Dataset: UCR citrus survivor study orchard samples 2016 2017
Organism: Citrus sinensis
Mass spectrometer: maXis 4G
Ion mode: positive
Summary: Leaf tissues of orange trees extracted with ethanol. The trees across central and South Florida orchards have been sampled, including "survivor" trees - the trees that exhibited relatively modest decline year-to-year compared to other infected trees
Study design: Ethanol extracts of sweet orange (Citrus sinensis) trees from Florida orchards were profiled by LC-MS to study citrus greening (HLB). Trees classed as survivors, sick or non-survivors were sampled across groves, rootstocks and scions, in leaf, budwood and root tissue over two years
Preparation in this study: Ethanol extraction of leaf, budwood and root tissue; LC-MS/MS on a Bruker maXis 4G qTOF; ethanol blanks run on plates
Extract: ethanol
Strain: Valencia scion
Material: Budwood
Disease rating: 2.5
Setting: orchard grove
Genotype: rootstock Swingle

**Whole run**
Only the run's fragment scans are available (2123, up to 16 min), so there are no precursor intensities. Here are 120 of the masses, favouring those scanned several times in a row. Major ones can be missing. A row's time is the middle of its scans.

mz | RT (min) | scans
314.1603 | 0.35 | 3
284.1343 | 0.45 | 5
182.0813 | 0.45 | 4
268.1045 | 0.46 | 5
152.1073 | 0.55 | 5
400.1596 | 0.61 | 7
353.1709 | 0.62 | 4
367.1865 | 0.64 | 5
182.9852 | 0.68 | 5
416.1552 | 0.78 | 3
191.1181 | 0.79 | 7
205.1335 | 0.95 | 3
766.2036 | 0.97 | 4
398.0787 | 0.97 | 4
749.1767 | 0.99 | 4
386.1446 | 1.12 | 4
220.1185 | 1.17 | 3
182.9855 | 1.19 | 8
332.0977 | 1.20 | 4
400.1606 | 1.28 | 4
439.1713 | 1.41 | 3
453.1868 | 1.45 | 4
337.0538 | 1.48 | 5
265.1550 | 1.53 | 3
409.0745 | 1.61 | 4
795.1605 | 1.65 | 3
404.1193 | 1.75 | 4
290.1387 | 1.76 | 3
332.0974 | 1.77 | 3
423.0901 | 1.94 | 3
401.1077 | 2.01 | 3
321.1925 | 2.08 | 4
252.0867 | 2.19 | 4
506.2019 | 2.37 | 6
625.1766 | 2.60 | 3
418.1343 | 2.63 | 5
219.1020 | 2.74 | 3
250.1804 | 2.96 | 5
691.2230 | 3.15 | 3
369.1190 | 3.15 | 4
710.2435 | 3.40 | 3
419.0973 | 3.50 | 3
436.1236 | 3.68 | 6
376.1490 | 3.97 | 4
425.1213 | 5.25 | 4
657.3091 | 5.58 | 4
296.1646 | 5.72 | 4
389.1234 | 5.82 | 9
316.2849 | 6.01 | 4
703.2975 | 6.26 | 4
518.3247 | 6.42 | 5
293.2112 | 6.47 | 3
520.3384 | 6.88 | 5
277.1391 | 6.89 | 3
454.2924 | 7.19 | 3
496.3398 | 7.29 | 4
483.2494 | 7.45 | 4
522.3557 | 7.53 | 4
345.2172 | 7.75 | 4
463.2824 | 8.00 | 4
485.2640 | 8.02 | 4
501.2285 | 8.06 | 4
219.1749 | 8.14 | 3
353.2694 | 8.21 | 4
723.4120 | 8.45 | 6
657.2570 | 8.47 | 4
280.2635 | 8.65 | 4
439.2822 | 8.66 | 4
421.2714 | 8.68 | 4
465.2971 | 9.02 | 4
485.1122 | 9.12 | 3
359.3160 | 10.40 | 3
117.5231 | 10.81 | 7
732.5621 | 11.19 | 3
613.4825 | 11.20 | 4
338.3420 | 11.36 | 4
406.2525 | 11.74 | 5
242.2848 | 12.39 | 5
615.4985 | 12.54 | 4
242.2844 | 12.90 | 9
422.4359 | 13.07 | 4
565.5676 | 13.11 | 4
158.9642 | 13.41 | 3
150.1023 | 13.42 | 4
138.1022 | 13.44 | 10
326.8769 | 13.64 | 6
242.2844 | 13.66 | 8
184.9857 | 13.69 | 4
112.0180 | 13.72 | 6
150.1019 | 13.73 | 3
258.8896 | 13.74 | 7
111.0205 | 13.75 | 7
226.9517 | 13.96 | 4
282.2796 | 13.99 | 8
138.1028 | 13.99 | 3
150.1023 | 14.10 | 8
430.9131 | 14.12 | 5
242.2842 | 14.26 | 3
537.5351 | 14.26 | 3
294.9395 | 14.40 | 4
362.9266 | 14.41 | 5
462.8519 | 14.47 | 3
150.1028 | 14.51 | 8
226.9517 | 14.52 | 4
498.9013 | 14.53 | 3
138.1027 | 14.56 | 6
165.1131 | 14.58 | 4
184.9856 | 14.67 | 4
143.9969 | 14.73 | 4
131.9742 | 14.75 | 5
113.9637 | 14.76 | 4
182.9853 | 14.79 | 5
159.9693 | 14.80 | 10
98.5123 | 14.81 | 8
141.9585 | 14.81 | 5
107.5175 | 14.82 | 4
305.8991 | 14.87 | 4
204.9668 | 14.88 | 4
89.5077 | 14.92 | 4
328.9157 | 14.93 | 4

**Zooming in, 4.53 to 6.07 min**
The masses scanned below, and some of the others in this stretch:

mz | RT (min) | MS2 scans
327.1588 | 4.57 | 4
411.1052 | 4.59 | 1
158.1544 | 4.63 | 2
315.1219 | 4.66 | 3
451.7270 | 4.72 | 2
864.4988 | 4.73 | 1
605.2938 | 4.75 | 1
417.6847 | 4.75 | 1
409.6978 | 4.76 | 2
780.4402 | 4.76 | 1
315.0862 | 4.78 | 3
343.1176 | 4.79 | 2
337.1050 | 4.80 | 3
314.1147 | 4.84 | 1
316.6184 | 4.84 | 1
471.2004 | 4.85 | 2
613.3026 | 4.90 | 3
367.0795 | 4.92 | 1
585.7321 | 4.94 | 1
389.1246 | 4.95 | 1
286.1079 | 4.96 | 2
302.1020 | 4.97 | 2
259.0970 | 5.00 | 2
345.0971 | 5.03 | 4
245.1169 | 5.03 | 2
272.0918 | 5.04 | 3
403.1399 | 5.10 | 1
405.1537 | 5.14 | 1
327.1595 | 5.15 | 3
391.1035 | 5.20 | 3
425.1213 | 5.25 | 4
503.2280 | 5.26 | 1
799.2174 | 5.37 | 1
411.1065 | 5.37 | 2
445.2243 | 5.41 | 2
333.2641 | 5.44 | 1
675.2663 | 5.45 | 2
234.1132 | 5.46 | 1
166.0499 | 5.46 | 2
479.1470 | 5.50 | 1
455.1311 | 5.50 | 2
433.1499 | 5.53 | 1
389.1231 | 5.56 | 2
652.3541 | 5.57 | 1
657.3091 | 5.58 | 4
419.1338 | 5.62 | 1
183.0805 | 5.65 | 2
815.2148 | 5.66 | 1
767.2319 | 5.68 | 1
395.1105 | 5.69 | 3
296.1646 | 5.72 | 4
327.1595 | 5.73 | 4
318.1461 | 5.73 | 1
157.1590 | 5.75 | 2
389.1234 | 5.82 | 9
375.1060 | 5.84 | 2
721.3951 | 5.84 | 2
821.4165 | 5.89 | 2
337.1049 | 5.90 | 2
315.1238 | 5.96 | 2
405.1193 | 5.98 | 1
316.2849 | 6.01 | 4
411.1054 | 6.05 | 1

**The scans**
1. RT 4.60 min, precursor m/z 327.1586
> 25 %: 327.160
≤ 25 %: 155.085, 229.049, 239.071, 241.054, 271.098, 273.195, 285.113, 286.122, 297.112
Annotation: Ion formula C20H23O4+; adduct and structure open. Estimated probability 0.97.
Fragment ions:
m/z 297.112 C18H17O4+ (loss of C2H6)
m/z 285.113 C17H17O4+ (loss of C3H6)
m/z 271.098 C16H15O4+ (loss of C4H8)
m/z 239.071 C15H11O3+ (loss of C5H12O)
m/z 229.049 C13H9O4+ (loss of C7H14)
m/z 155.085 C12H11+

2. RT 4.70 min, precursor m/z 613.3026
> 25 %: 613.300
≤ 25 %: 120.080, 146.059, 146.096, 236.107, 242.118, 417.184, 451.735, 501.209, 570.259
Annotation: Ion formula probably C35H41N4O6+. A better scan would help confirm this. Estimated probability 0.66.
Fragment ions:
m/z 613.300 C35H41N4O6+ precursor
m/z 570.259 C33H36N3O6+ (loss of C2H5N)
m/z 242.118 C15H16NO2+
m/z 236.107 C16H14NO+
m/z 146.096 C10H12N+
m/z 120.080 C8H10N+

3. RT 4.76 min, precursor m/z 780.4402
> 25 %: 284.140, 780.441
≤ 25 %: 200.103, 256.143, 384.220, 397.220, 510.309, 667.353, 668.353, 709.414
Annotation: Likely formula C39H57N9O8 ([M+H]+, ion C39H58N9O8+). Estimated probability 0.93. Likely class: Carboxylic acids and derivatives.
Fragment ions:
m/z 780.441 C39H58N9O8+ precursor
m/z 667.353 C33H47N8O7+
m/z 284.140 C16H18N3O2+
m/z 200.103 C8H14N3O3+

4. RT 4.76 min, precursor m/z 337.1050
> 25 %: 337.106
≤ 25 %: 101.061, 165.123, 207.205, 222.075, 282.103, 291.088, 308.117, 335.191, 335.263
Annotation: Ion formula probably C18H18NaO5+. This ion alone may not settle the call.

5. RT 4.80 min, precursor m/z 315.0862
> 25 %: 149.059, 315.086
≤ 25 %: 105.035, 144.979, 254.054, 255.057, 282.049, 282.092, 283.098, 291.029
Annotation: Likely formula C17H14O6 ([M+H]+, ion C17H15O6+).

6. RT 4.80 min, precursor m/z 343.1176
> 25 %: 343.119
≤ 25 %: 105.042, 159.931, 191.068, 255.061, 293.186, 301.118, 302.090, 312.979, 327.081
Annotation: Ion formula C19H19O6+; adduct and structure open. A better scan would help confirm this. Much of the strong signal is not assigned to this ion.

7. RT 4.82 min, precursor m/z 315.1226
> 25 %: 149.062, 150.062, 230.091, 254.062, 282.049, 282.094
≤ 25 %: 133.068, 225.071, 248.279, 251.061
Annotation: Ion formula probably C18H19O5+. A better scan would help confirm this. Much of the strong signal is not assigned to this ion.

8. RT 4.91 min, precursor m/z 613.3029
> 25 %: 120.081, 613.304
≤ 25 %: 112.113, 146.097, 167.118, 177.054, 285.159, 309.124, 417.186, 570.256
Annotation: Likely formula C35H40N4O6 ([M+H]+, ion C35H41N4O6+). Estimated probability 0.74.
Fragment ions:
m/z 613.304 C35H41N4O6+ precursor
m/z 570.256 C33H36N3O6+ (loss of C2H5N)
m/z 417.186 C30H25O2+
m/z 309.124 C18H17N2O3+
m/z 167.118 C9H15N2O+
m/z 146.097 C10H12N+
m/z 120.081 C8H10N+
m/z 112.113 C7H14N+

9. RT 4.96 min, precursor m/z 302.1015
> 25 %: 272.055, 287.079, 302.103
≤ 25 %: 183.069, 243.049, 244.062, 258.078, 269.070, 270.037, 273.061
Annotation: Likely formula C16H15NO5 ([M+H]+, ion C16H16NO5+). Estimated probability 0.95. Likely class: Quinolines and derivatives.
Fragment ions:
m/z 302.103 C16H16NO5+ precursor
m/z 272.055 C14H10NO5+ (loss of C2H6)
m/z 258.078 C14H12NO4+ (loss of C2H4O)
m/z 244.062 C13H10NO4+ (loss of C3H6O)

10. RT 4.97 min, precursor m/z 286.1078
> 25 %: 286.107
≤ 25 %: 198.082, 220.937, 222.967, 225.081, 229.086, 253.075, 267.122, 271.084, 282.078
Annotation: Likely formula C16H15NO4 ([M+H]+, ion C16H16NO4+).

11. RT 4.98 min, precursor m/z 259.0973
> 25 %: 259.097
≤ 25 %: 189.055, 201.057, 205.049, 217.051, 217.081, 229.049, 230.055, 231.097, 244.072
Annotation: [M+H]+ of C15H14O4; a weak lead is Xanthoxyletin, COc1c2c(cc3oc(=O)ccc13)OC(C)(C)C=C2 or something close to it. A better scan would help confirm this. Estimated probability 0.64.
Fragment ions:
m/z 259.097 C15H15O4+ precursor
m/z 229.049 C13H9O4+ (loss of C2H6)
m/z 217.051 C12H9O4+ (loss of C3H6)
m/z 205.049 C11H9O4+ (loss of C4H6)
m/z 189.055 C11H9O3+ (loss of C4H6O)
Structure candidates for C15H14O4 [M+H]+, most likely first:
Xanthoxyletin, COc1c2c(cc3oc(=O)ccc13)OC(C)(C)C=C2: 9%
4-methoxy-8,8-dimethylpyrano[2,3-f]chromen-2-one, COc1cc(=O)oc2c3c(ccc12)OC(C)(C)C=C3: 9%
5-Methoxyseselin, COc1cc2c(c3oc(=O)ccc13)C=CC(C)(C)O2: 7%
Luvangetin, COc1c2c(cc3ccc(=O)oc13)C=CC(C)(C)O2: 7%
none of these: 68%

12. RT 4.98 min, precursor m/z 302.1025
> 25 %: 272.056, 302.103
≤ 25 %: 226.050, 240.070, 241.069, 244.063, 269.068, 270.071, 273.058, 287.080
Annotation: Likely formula C16H15NO5 ([M+H]+, ion C16H16NO5+). A better scan would help confirm this. Estimated probability 0.71.
Fragment ions:
m/z 302.103 C16H16NO5+ precursor
m/z 272.056 C14H10NO5+ (loss of C2H6)
m/z 226.050 C13H8NO3+ (loss of C3H8O2)
Structure candidates for C16H15NO5 [M+H]+, most likely first:
1,5-dihydroxy-2,3-dimethoxy-10-methyl-9-acridone, COc1cc2c(c(O)c1OC)c(=O)c1cccc(O)c1n2C: 16%
Citrusinine I, COc1cc(O)c2c(=O)c3cccc(O)c3n(C)c2c1OC: 7%
none of these: 77%

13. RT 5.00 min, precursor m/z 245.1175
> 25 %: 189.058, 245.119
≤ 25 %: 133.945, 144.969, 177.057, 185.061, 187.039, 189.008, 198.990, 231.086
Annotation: Ion formula C15H17O3+; adduct and structure open. A better scan would help confirm this.

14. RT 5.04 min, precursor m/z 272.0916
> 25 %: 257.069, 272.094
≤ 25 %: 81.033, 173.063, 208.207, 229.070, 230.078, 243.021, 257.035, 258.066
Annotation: Ion formula probably C15H14NO4+.

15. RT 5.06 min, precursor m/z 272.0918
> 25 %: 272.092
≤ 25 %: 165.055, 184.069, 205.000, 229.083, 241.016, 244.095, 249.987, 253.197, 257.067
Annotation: Ion formula probably C15H14NO4+.

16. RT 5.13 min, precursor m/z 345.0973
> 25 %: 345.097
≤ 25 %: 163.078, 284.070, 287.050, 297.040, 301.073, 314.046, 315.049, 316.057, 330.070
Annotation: Likely formula C18H16O7 ([M+H]+, ion C18H17O7+).

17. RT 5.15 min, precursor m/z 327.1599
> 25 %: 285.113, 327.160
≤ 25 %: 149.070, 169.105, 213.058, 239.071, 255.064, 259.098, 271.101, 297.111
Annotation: Ion formula C20H23O4+; adduct and structure open.

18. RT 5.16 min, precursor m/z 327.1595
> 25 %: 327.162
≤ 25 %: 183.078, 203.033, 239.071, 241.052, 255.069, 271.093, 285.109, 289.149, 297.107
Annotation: Ion formula probably C20H23O4+.

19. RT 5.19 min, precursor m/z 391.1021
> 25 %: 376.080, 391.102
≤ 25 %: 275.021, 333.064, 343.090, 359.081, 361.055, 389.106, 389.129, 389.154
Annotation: Likely formula C19H18O9 ([M+H]+, ion C19H19O9+).

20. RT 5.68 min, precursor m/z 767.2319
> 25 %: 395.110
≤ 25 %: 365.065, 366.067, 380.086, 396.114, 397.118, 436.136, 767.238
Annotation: Ion formula C40H40NaO14+; adduct and structure open. Estimated probability 1.00. Likely class: Flavonoids.

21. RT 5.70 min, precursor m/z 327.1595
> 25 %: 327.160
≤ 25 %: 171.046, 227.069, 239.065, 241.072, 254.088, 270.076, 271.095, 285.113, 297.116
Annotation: Ion formula C20H23O4+; adduct and structure open.

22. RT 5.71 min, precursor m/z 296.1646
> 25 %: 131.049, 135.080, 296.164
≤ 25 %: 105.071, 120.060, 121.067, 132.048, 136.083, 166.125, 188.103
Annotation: Ion formula C19H22NO2+; adduct and structure open. A better scan would help confirm this. Estimated probability 0.96.
Fragment ions:
m/z 296.164 C19H22NO2+ precursor
m/z 135.080 C9H11O+
m/z 131.049 C9H7O+
m/z 105.071 C8H9+

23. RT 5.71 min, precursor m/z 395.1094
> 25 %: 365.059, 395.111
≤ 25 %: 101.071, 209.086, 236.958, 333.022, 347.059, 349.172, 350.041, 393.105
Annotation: Ion formula probably C20H20NaO7+. A better scan would help confirm this.

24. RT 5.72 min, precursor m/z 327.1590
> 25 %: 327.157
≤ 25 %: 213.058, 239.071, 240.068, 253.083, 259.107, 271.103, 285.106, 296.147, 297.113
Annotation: Ion formula probably C20H23O4+.

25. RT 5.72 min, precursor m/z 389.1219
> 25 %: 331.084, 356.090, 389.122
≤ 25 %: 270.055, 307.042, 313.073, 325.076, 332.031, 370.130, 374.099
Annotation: Likely Artemetin, COc1ccc(-c2oc3cc(OC)c(OC)c(O)c3c(=O)c2OC)cc1OC or a close isomer (C20H20O8, [M+H]+). Estimated probability 0.90. Likely class: Flavonoids.
Fragment ions:
m/z 389.122 C20H21O8+ precursor
m/z 331.084 C17H15O7+ (loss of C3H6O)
m/z 313.073 C17H13O6+ (loss of C3H8O2)
Structure candidates for C20H20O8 [M+H]+, most likely first:
Artemetin, COc1ccc(-c2oc3cc(OC)c(OC)c(O)c3c(=O)c2OC)cc1OC: 34%
COc1cc(OC)cc(-c2oc3cc(OC)c(O)c(OC)c3c(=O)c2OC)c1: 5%
Myricetin 3,7,3',4',5'-O-Methylether, COc1cc(O)c2c(=O)c(OC)c(-c3cc(OC)c(OC)c(OC)c3)oc2c1: 4%
none of these: 57%

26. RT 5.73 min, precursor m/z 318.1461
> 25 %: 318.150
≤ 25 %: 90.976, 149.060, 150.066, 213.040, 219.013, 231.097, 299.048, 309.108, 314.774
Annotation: Ion formula probably C19H21NNaO2+. This ion alone may not settle the call.

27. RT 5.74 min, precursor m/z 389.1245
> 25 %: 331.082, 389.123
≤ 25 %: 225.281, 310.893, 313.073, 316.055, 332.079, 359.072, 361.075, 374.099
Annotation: Ion formula C20H21O8+; adduct and structure open. A better scan would help confirm this.

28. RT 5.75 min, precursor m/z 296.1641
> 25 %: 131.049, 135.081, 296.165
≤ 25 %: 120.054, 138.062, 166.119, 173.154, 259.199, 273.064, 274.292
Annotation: Ion formula probably C19H22NO2+.

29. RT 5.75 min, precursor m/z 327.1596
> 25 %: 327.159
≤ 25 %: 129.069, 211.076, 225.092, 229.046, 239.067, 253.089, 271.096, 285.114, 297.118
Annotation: Ion formula C20H23O4+; adduct and structure open.

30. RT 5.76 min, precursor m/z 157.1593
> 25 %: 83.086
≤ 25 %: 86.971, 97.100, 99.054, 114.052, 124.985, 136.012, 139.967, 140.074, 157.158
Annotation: Likely formula C10H20O ([M+H]+, ion C10H21O+). A better scan would help confirm this. Estimated probability 0.81.
Fragment ions:
m/z 157.158 C10H21O+ precursor
m/z 97.100 C7H13+ (loss of C3H8O)
m/z 83.086 C6H11+ (loss of C4H10O)
Structure candidates for C10H20O [M+H]+, most likely first:
Menthol(-), CC1CCC(C(C)C)C(O)C1: 35%
Carvomenthol, CC(C)C1CCC(C)C(O)C1: 8%
p-Menthan-4-ol, CC1CCC(O)(C(C)C)CC1: 5%
none of these: 52%

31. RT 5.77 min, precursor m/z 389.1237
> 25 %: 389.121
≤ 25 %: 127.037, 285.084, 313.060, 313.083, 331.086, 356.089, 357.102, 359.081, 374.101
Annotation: Ion formula C20H21O8+; adduct and structure open. A better scan would help confirm this.

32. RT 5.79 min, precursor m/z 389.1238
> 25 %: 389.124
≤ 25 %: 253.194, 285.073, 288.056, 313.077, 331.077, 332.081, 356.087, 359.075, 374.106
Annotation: Ion formula C20H21O8+; adduct and structure open. A better scan would help confirm this.

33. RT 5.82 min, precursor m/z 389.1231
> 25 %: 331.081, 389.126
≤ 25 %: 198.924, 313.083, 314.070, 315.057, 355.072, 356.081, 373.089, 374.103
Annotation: Ion formula probably C20H21O8+.

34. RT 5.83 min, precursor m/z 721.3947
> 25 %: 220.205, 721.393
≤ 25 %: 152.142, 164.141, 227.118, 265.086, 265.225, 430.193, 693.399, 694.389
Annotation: Neutral losses: HCN to 694.389, CO to 693.399.

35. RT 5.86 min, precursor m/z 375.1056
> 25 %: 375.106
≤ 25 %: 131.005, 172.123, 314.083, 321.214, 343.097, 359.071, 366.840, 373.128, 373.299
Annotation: Ion formula probably C18H14F3N4O2+.

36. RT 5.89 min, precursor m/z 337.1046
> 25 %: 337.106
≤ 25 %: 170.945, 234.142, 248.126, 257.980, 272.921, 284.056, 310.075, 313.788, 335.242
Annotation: Ion formula probably C18H18NaO5+. This ion alone may not settle the call.

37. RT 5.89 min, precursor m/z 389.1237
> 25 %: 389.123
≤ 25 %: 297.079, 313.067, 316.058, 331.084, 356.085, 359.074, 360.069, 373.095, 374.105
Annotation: Likely Artemetin, COc1ccc(-c2oc3cc(OC)c(OC)c(O)c3c(=O)c2OC)cc1OC or a close isomer (C20H20O8, [M+H]+).

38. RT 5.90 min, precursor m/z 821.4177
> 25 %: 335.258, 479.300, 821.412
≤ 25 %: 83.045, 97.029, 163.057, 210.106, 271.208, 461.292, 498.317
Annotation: Ion formula probably C39H65O18+. Estimated probability 0.58.
Fragment ions:
m/z 821.412 C39H65O18+ precursor
m/z 479.300 C27H43O7+
m/z 461.292 C27H41O6+
m/z 335.258 C21H35O3+
m/z 271.208 C19H27O+
m/z 97.029 C5H5O2+

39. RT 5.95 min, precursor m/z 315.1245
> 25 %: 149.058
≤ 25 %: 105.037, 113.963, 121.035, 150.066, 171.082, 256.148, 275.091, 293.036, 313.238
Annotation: Ion formula probably C18H19O5+.

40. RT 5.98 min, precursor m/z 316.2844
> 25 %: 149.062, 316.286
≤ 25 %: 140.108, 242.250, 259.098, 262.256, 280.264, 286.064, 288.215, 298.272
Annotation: Ion formula C18H38NO3+; adduct and structure open.

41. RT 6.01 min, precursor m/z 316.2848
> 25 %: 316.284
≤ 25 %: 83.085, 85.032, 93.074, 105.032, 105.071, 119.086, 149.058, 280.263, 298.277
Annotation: Ion formula probably C18H38NO3+.

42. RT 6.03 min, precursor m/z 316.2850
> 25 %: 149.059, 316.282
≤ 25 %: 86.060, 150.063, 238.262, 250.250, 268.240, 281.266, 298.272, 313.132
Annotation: Ion formula probably C18H38NO3+.

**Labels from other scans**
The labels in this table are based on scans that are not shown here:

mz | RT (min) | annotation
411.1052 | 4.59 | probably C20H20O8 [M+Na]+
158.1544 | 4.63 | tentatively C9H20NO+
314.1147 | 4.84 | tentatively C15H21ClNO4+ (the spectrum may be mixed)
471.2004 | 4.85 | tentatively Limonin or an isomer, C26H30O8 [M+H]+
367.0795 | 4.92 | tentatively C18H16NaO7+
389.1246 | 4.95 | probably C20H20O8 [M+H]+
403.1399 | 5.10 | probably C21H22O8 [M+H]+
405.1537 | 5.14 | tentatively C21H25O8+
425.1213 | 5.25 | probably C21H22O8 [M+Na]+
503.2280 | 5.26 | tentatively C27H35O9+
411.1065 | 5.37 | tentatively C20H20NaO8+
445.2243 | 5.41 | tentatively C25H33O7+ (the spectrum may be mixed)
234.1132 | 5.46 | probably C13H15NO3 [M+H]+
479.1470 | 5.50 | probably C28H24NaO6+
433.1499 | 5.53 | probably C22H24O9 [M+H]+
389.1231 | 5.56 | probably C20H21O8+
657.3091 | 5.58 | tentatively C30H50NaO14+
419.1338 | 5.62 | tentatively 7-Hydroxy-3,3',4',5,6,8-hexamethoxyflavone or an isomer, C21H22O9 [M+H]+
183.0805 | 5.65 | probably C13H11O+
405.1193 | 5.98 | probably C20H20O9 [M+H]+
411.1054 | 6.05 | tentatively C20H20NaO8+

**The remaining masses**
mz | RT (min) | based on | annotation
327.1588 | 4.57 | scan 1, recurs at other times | C20H23O4+ (perhaps background, or a peak's tail)
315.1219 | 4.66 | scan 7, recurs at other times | tentatively C18H19O5+ (the spectrum may be mixed) (perhaps background, or a peak's tail)
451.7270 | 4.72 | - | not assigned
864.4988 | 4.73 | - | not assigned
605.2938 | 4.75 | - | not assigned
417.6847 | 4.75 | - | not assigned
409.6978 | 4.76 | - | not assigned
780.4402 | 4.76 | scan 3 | probably C39H57N9O8 [M+H]+
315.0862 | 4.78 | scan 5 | probably C17H14O6 [M+H]+
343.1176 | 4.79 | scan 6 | probably C19H19O6+ (the spectrum may be mixed)
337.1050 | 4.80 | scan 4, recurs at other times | tentatively C18H18NaO5+ (perhaps background, or a peak's tail)
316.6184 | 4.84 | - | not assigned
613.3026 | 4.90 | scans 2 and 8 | probably C35H40N4O6 [M+H]+
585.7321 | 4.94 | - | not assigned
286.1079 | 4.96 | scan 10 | probably C16H15NO4 [M+H]+
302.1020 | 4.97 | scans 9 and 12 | probably C16H15NO5 [M+H]+
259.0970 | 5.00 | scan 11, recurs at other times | tentatively Xanthoxyletin or an isomer, C15H14O4 [M+H]+ (perhaps background, or a peak's tail)
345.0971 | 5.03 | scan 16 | probably C18H16O7 [M+H]+
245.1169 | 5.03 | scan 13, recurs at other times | probably C15H17O3+ (perhaps background, or a peak's tail)
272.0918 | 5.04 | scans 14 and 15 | tentatively C15H14NO4+
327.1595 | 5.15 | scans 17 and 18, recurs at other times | probably C20H23O4+ (perhaps background, or a peak's tail)
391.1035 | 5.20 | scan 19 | probably C19H18O9 [M+H]+
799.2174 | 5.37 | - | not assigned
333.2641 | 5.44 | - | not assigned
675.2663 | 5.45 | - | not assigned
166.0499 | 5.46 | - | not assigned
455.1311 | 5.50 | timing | probably [M+Na]+ of the molecule that gives 433.1499 (C22H24O9)
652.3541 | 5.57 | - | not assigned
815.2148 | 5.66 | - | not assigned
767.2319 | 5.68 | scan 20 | C40H40NaO14+
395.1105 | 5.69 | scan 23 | tentatively C20H20NaO7+
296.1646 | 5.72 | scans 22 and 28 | probably C19H22NO2+
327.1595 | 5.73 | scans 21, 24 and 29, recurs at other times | probably C20H23O4+ (perhaps background, or a peak's tail)
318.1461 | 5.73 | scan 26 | tentatively C19H21NNaO2+
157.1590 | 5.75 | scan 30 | probably C10H20O [M+H]+
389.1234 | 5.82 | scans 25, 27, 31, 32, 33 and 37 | likely Artemetin or an isomer, C20H20O8 [M+H]+
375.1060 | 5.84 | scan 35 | tentatively C18H14F3N4O2+
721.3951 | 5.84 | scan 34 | not assigned
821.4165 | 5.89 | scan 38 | tentatively C39H65O18+
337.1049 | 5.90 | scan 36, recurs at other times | tentatively C18H18NaO5+ (perhaps background, or a peak's tail)
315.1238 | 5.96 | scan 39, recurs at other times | tentatively C18H19O5+ (perhaps background, or a peak's tail)
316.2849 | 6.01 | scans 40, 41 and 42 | probably C18H38NO3+

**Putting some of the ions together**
- At 5.53 min, 2 masses probably come from one molecule, C22H24O9: 433.1499 [M+H]+ and 455.1311 [M+Na]+.